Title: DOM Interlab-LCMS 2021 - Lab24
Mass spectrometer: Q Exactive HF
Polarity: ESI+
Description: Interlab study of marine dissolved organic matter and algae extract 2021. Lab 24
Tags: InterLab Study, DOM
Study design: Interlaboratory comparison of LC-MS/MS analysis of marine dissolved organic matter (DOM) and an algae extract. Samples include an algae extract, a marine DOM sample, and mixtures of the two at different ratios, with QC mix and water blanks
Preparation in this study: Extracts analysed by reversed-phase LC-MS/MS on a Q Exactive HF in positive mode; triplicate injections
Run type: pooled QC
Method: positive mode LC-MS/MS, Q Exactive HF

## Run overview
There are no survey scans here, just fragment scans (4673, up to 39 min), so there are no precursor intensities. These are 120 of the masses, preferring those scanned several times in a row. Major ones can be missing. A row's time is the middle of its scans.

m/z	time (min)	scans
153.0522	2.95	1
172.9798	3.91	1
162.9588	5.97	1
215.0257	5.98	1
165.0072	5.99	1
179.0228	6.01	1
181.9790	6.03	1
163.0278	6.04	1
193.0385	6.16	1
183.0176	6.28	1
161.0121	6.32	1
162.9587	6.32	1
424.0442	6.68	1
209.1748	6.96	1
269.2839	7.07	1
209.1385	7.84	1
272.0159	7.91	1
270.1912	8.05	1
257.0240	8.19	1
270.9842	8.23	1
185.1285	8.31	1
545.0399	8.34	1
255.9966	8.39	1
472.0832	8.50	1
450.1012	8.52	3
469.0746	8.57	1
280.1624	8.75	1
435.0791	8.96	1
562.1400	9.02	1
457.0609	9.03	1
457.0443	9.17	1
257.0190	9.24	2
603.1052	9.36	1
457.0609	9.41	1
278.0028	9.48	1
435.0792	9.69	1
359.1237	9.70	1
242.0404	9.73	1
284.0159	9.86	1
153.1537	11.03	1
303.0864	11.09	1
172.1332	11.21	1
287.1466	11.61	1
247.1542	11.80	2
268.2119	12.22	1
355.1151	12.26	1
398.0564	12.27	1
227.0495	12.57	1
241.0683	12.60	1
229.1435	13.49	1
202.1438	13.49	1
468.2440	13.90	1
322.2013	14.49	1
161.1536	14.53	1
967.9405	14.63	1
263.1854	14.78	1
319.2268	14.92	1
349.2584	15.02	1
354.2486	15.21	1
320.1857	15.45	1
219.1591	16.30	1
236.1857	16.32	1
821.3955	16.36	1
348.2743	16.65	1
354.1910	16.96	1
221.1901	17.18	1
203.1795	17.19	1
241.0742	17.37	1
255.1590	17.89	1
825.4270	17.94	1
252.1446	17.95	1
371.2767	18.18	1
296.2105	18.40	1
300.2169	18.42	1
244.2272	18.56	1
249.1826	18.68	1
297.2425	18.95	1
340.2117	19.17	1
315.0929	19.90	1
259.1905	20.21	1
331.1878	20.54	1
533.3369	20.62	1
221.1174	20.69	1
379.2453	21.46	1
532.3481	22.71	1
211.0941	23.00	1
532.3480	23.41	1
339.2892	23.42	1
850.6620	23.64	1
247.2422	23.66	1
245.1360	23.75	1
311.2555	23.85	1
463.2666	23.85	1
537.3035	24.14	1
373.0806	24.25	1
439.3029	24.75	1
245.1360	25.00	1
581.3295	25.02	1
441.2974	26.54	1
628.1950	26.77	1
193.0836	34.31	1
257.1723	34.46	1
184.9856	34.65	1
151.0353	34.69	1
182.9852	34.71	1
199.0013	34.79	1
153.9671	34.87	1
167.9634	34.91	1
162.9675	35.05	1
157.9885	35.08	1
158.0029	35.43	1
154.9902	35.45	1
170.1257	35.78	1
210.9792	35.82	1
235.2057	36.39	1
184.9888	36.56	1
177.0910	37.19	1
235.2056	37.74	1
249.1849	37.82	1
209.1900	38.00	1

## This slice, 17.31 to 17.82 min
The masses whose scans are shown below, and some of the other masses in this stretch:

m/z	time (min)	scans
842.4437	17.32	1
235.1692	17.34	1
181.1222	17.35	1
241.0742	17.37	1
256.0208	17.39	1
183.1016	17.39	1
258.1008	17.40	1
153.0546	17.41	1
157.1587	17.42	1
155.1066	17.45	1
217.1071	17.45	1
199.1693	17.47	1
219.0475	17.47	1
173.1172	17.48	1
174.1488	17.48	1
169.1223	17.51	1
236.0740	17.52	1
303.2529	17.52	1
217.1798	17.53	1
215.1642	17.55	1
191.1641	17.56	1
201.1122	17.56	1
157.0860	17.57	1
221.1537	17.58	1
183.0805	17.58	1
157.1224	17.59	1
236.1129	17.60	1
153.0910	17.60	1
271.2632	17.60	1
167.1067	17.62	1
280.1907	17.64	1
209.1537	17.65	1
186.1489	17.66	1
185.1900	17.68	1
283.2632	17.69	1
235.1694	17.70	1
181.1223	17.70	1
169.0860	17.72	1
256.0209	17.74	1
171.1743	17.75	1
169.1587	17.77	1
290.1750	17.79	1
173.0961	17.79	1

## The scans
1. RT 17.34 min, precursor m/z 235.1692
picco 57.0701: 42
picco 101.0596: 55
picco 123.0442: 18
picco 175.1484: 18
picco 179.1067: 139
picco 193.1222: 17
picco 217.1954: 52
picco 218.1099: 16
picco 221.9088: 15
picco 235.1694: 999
Likely formula C15H22O2 ([M+H]+, ion C15H23O2+).

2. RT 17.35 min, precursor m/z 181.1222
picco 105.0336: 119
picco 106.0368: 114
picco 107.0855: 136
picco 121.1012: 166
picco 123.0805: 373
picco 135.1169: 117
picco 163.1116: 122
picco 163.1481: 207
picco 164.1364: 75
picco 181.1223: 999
Ion formula C11H17O2+; adduct and structure open.
Possible structures for C11H16O2 [M+H]+ (probability): Dihydroactinidiolide, CC1(C)CCCC2(C)OC(=O)C=C12 0.09 | CC1=C(C)C2(C)CC(=O)OC2(C)C1 0.04 | something else 0.87

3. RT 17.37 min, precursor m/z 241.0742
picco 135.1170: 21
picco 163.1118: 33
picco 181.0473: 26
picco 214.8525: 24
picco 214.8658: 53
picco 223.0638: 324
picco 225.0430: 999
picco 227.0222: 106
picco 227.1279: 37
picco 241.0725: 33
Likely siloxane background ion.

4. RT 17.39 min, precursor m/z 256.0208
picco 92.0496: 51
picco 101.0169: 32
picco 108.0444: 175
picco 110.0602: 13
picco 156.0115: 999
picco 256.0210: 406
Tentatively Sulfathiazole, Nc1ccc(S(=O)(=O)Nc2nccs2)cc1 (C9H9N3O2S2, [M+H]+). Class: Benzene and substituted derivatives.
Possible structures for C9H9N3O2S2 [M+H]+ (probability): Sulfathiazole, Nc1ccc(S(=O)(=O)Nc2nccs2)cc1 0.68 | something else 0.32

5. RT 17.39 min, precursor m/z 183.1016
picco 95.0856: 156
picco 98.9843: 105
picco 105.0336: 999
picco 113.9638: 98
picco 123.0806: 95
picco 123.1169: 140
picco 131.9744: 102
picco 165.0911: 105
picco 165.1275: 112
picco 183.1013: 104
Neutral losses: H2O to 165.0911. Likely formula C10H14O3 ([M+H]+, ion C10H15O3+).

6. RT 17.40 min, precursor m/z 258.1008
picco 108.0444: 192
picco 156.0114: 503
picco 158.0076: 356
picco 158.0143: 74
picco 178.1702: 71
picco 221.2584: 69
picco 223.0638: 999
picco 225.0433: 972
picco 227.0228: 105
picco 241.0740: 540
Likely siloxane background ion.

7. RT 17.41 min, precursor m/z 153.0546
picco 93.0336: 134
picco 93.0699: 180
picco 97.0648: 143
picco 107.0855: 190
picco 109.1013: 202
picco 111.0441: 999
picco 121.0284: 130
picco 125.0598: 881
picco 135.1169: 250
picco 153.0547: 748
Neutral losses: CO to 125.0598, CH4O to 121.0284, C2H2O to 111.0441, C2H4O2 to 93.0336. Likely formula C8H8O3 ([M+H]+, ion C8H9O3+).

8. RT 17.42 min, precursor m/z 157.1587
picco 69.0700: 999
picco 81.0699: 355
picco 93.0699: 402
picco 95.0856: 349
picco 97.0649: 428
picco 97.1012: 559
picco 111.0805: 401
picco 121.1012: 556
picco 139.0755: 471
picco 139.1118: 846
Likely formula C10H20O ([M+H]+, ion C10H21O+).

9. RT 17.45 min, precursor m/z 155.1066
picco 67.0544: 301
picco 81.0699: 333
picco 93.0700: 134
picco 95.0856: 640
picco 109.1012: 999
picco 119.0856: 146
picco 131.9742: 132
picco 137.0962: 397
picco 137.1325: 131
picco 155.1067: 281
Ion formula C9H15O2+; adduct and structure open.

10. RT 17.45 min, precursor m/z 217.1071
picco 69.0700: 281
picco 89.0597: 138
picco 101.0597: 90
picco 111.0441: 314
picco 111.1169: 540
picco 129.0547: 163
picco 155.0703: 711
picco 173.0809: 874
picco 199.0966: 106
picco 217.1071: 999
Ion formula probably C10H17O5+.

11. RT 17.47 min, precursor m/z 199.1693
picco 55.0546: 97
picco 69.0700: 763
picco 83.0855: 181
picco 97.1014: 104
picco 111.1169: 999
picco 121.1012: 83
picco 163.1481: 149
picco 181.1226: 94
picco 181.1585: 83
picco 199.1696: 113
Ion formula C12H23O2+; adduct and structure open.

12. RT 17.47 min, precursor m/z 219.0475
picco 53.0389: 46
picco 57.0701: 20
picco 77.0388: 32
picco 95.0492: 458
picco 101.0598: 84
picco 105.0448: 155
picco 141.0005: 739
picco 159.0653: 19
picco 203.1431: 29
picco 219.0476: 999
Neutral losses: C6H6 to 141.0005. [M+H]+ of C12H10O2S, probably Diphenylsulfone, O=S(=O)(c1ccccc1)c1ccccc1. Class: Benzene and substituted derivatives.
Possible structures for C12H10O2S [M+H]+ (probability): Diphenylsulfone, O=S(=O)(c1ccccc1)c1ccccc1 0.89 | something else 0.11

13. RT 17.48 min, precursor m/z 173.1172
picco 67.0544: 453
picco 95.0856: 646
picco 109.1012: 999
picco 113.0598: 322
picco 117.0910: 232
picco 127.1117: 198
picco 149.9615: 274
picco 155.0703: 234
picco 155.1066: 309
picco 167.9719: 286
Ion formula C9H17O3+; adduct and structure open.

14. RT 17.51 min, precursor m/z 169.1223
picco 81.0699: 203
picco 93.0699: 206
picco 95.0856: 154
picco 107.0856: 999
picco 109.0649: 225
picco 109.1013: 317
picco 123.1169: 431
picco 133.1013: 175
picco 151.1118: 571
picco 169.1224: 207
Likely formula C10H16O2 ([M+H]+, ion C10H17O2+).

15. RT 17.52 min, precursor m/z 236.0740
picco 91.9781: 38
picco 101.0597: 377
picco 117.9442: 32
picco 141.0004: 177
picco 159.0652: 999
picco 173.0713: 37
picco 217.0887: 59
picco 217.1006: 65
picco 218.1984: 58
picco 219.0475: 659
Neutral losses: NH3 to 219.0475. Ion formula C12H14NO2S+; adduct and structure open. Another ion of the same compound would help confirm this.

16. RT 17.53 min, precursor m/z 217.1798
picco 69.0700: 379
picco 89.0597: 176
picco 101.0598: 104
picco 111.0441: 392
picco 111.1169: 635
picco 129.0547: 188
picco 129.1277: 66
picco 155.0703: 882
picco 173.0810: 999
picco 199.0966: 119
Likely formula C12H24O3 ([M+H]+, ion C12H25O3+).

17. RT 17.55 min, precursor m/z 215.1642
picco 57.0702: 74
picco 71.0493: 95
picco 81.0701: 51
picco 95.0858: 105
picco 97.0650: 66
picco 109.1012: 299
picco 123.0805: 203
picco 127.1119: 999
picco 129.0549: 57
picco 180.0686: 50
Likely formula C12H22O3 ([M+H]+, ion C12H23O3+).

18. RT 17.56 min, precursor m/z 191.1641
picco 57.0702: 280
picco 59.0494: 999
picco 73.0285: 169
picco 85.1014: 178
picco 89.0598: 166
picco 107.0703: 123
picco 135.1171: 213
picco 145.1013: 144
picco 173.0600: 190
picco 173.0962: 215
Likely formula C10H22O3 ([M+H]+, ion C10H23O3+).

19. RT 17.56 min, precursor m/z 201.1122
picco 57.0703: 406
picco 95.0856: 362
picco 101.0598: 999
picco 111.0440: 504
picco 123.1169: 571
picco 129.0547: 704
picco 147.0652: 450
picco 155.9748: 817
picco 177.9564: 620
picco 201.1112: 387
Ion formula C10H17O4+; adduct and structure open.

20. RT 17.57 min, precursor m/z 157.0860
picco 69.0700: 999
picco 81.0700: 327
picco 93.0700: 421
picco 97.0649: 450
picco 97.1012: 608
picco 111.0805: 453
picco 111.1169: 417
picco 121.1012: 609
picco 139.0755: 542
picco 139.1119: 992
Neutral losses: H2O to 139.0755, CH2O2 to 111.0805, C2H4O2 to 97.0649, CH2O2 + H2O to 93.0700. Likely formula C8H12O3 ([M+H]+, ion C8H13O3+).

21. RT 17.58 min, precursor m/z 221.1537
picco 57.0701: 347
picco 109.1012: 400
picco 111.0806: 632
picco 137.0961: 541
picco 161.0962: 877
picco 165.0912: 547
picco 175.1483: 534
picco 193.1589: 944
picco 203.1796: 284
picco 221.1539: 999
Ion formula C14H21O2+; adduct and structure open.

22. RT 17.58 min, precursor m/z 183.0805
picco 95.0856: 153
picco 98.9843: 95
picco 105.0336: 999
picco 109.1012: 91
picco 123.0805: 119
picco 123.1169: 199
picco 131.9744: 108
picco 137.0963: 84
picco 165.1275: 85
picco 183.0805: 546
Neutral losses: C6H6 to 105.0336. [M+H]+ of C13H10O; a weak lead is Benzophenone, O=C(c1ccccc1)c1ccccc1 or something close to it.
Possible structures for C13H10O [M+H]+ (probability): Benzophenone, O=C(c1ccccc1)c1ccccc1 0.43 | something else 0.57

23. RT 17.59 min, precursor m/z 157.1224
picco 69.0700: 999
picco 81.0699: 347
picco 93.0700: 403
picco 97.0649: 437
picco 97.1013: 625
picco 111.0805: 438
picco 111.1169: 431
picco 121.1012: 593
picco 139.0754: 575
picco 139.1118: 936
Likely formula C9H16O2 ([M+H]+, ion C9H17O2+). Class: Lactones.
Possible structures for C9H16O2 [M+H]+ (probability): Delta-nonalactone, CCCCC1CCCC(=O)O1 0.10 | Allyl hexanoate, C=CCOC(=O)CCCCC 0.08 | Hept-trans-2-en-1-yl acetate, CCCCC=CCOC(C)=O 0.06 | 8-ethyloxocan-2-one, CCC1CCCCCC(=O)O1 0.06 | -Nonanolactone, CCCCCC1CCC(=O)O1 0.05 | something else 0.65

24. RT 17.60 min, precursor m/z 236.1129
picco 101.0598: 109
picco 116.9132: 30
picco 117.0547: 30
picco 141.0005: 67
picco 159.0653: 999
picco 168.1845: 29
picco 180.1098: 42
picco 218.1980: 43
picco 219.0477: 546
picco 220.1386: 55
Tentatively triacetin, CC(=O)OCC(COC(C)=O)OC(C)=O (C9H14O6, [M+NH4]+).
Possible structures for C9H14O6 [M+NH4]+ (probability): triacetin, CC(=O)OCC(COC(C)=O)OC(C)=O 0.62 | 1,1-diacetyloxypropan-2-yl acetate, CC(=O)OC(C)C(OC(C)=O)OC(C)=O 0.14 | something else 0.24

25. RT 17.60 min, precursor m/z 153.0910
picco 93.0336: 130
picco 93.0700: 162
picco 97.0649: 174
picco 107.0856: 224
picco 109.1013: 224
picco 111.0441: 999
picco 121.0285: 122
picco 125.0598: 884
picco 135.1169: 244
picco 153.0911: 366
Ion formula C9H13O2+; adduct and structure open.

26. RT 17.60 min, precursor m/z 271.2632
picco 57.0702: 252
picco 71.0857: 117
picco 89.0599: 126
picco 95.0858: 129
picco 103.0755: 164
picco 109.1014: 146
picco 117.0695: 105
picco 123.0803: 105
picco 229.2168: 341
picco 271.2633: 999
Likely formula C17H34O2 ([M+H]+, ion C17H35O2+).
Possible structures for C17H34O2 [M+H]+ (probability): Isopropyl myristate, CCCCCCCCCCCCCC(=O)OC(C)C 0.36 | tridecyl 2-methylpropanoate, CCCCCCCCCCCCCOC(=O)C(C)C 0.07 | 2-hydroxyheptadecan-4-one, CCCCCCCCCCCCCC(=O)CC(C)O 0.05 | something else 0.52

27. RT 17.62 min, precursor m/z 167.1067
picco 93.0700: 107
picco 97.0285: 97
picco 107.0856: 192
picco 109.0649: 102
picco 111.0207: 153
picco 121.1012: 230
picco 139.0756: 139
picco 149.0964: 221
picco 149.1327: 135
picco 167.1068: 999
Ion formula C10H15O2+; adduct and structure open. Possibly formed in the source.

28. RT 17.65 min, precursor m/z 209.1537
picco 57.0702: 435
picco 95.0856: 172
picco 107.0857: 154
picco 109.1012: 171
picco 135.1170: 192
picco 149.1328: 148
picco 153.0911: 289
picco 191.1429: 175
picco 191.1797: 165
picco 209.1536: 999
Ion formula C13H21O2+; adduct and structure open.

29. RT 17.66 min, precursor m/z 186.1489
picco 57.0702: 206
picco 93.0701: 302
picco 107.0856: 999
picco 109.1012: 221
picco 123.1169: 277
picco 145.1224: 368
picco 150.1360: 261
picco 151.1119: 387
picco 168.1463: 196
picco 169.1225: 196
Likely formula C10H16O2 ([M+NH4]+, ion C10H20NO2+).

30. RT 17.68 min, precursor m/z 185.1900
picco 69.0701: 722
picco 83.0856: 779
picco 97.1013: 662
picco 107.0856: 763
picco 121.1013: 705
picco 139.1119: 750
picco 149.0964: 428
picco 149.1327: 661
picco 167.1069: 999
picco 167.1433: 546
Likely formula C12H24O ([M+H]+, ion C12H25O+).

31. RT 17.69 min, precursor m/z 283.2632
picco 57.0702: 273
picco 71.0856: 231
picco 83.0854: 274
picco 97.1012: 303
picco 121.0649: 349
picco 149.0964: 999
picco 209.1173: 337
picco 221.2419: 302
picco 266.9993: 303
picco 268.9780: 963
Ion formula probably C18H35O2+.

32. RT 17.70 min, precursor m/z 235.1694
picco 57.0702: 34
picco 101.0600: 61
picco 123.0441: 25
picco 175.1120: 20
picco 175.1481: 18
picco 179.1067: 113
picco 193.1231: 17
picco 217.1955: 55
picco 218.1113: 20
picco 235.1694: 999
Likely formula C15H22O2 ([M+H]+, ion C15H23O2+).
Possible structures for C15H22O2 [M+H]+ (probability): 3,5-Ditert-butyl-4-hydroxybenzaldehyde, CC(C)(C)c1cc(C=O)cc(C(C)(C)C)c1O 0.36 | 3,5-Di-tert-butylsalicylaldehyde, CC(C)(C)c1cc(C=O)c(O)c(C(C)(C)C)c1 0.07 | something else 0.57

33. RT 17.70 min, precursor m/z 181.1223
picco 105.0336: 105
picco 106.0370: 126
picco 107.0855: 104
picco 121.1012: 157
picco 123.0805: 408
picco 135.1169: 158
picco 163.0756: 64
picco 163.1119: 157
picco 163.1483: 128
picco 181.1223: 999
Ion formula C11H17O2+; adduct and structure open.
Possible structures for C11H16O2 [M+H]+ (probability): Dihydroactinidiolide, CC1(C)CCCC2(C)OC(=O)C=C12 0.09 | CC1=C(C)C2(C)CC(=O)OC2(C)C1 0.04 | something else 0.87

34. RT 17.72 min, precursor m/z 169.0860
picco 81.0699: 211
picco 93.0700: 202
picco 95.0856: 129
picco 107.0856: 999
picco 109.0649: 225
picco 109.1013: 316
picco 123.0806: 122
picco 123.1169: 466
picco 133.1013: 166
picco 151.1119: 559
Likely formula C9H12O3 ([M+H]+, ion C9H13O3+).

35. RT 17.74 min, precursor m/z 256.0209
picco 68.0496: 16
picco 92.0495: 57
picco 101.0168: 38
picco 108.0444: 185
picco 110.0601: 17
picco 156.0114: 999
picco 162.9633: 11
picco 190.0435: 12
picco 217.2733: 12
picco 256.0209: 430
[M+H]+, C9H9N3O2S2, Nc1ccc(S(=O)(=O)Nc2nccs2)cc1, Sulfathiazole [level 2]. (Benzenoids > Benzene and substituted derivatives)

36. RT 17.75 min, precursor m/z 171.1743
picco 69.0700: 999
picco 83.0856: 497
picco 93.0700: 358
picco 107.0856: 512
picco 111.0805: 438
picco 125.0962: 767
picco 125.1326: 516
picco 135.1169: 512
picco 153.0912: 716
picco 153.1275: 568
Neutral losses: C2H6O to 125.1326. Likely formula C11H22O ([M+H]+, ion C11H23O+).

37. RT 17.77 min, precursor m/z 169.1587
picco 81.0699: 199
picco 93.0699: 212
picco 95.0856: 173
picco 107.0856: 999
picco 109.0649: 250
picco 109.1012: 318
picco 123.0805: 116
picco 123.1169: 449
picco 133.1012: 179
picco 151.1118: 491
Likely formula C11H20O ([M+H]+, ion C11H21O+).

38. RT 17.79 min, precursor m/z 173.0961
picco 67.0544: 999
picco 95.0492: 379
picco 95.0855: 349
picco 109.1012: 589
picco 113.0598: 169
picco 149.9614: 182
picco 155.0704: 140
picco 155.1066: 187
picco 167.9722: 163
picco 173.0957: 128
Neutral losses: C6H6 to 95.0492. Ion formula probably C12H13O+.

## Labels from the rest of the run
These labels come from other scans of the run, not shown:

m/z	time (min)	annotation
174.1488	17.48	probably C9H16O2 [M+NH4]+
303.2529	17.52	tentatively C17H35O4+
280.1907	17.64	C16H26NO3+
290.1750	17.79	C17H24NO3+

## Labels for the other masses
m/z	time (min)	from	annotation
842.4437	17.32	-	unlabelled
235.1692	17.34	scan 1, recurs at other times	probably C15H22O2 [M+H]+ (perhaps background, or a peak's tail)
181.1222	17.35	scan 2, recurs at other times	C11H17O2+ (perhaps background, or a peak's tail)
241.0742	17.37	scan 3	probably a siloxane background ion
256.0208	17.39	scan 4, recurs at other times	tentatively Sulfathiazole, C9H9N3O2S2 [M+H]+, often an added standard (perhaps background, or a peak's tail)
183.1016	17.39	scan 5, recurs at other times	probably C10H14O3 [M+H]+ (perhaps background, or a peak's tail)
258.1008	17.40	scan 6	probably a siloxane background ion
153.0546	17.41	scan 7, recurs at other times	probably C8H8O3 [M+H]+ (perhaps background, or a peak's tail)
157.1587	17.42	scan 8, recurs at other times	probably C10H20O [M+H]+ (perhaps background, or a peak's tail)
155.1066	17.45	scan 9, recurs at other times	C9H15O2+ (perhaps background, or a peak's tail)
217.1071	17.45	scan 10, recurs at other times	tentatively C10H17O5+ (perhaps background, or a peak's tail)
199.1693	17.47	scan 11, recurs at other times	C12H23O2+ (perhaps background, or a peak's tail)
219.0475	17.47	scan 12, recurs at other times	likely Diphenylsulfone, C12H10O2S [M+H]+, usually a lab contaminant (perhaps background, or a peak's tail)
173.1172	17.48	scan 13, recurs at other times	C9H17O3+ (perhaps background, or a peak's tail)
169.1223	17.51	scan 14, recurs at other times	probably C10H16O2 [M+H]+ (perhaps background, or a peak's tail)
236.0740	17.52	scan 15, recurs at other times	probably C12H14NO2S+ (perhaps background, or a peak's tail)
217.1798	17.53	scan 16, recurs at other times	probably C12H24O3 [M+H]+ (perhaps background, or a peak's tail)
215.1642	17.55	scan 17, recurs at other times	probably C12H22O3 [M+H]+ (perhaps background, or a peak's tail)
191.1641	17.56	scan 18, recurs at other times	probably C10H22O3 [M+H]+ (perhaps background, or a peak's tail)
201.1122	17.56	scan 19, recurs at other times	C10H17O4+ (perhaps background, or a peak's tail)
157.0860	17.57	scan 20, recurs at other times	probably C8H12O3 [M+H]+ (perhaps background, or a peak's tail)
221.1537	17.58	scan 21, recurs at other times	C14H21O2+ (perhaps background, or a peak's tail)
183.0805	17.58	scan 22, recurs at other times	tentatively Benzophenone or an isomer, C13H10O [M+H]+, usually a lab contaminant (perhaps background, or a peak's tail)
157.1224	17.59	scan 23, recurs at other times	probably C9H16O2 [M+H]+ (perhaps background, or a peak's tail)
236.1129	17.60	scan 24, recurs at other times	tentatively triacetin, C9H14O6 [M+NH4]+ (perhaps background, or a peak's tail)
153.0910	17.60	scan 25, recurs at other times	C9H13O2+ (perhaps background, or a peak's tail)
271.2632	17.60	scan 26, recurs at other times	probably C17H34O2 [M+H]+ (perhaps background, or a peak's tail)
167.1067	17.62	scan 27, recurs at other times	C10H15O2+ (perhaps background, or a peak's tail)
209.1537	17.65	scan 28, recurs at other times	C13H21O2+ (perhaps background, or a peak's tail)
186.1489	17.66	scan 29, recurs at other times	probably C10H16O2 [M+NH4]+ (perhaps background, or a peak's tail)
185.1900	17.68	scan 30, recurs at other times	probably C12H24O [M+H]+ (perhaps background, or a peak's tail)
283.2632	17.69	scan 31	tentatively C18H35O2+
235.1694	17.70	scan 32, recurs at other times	probably C15H22O2 [M+H]+ (perhaps background, or a peak's tail)
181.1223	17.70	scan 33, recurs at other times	C11H17O2+ (perhaps background, or a peak's tail)
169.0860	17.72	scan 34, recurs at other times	probably C9H12O3 [M+H]+ (perhaps background, or a peak's tail)
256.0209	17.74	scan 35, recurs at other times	putatively Sulfathiazole, C9H9N3O2S2 [M+H]+, often an added standard (perhaps background, or a peak's tail)
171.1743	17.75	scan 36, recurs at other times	probably C11H22O [M+H]+ (perhaps background, or a peak's tail)
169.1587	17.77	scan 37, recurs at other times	probably C11H20O [M+H]+ (perhaps background, or a peak's tail)
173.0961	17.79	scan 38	tentatively C12H13O+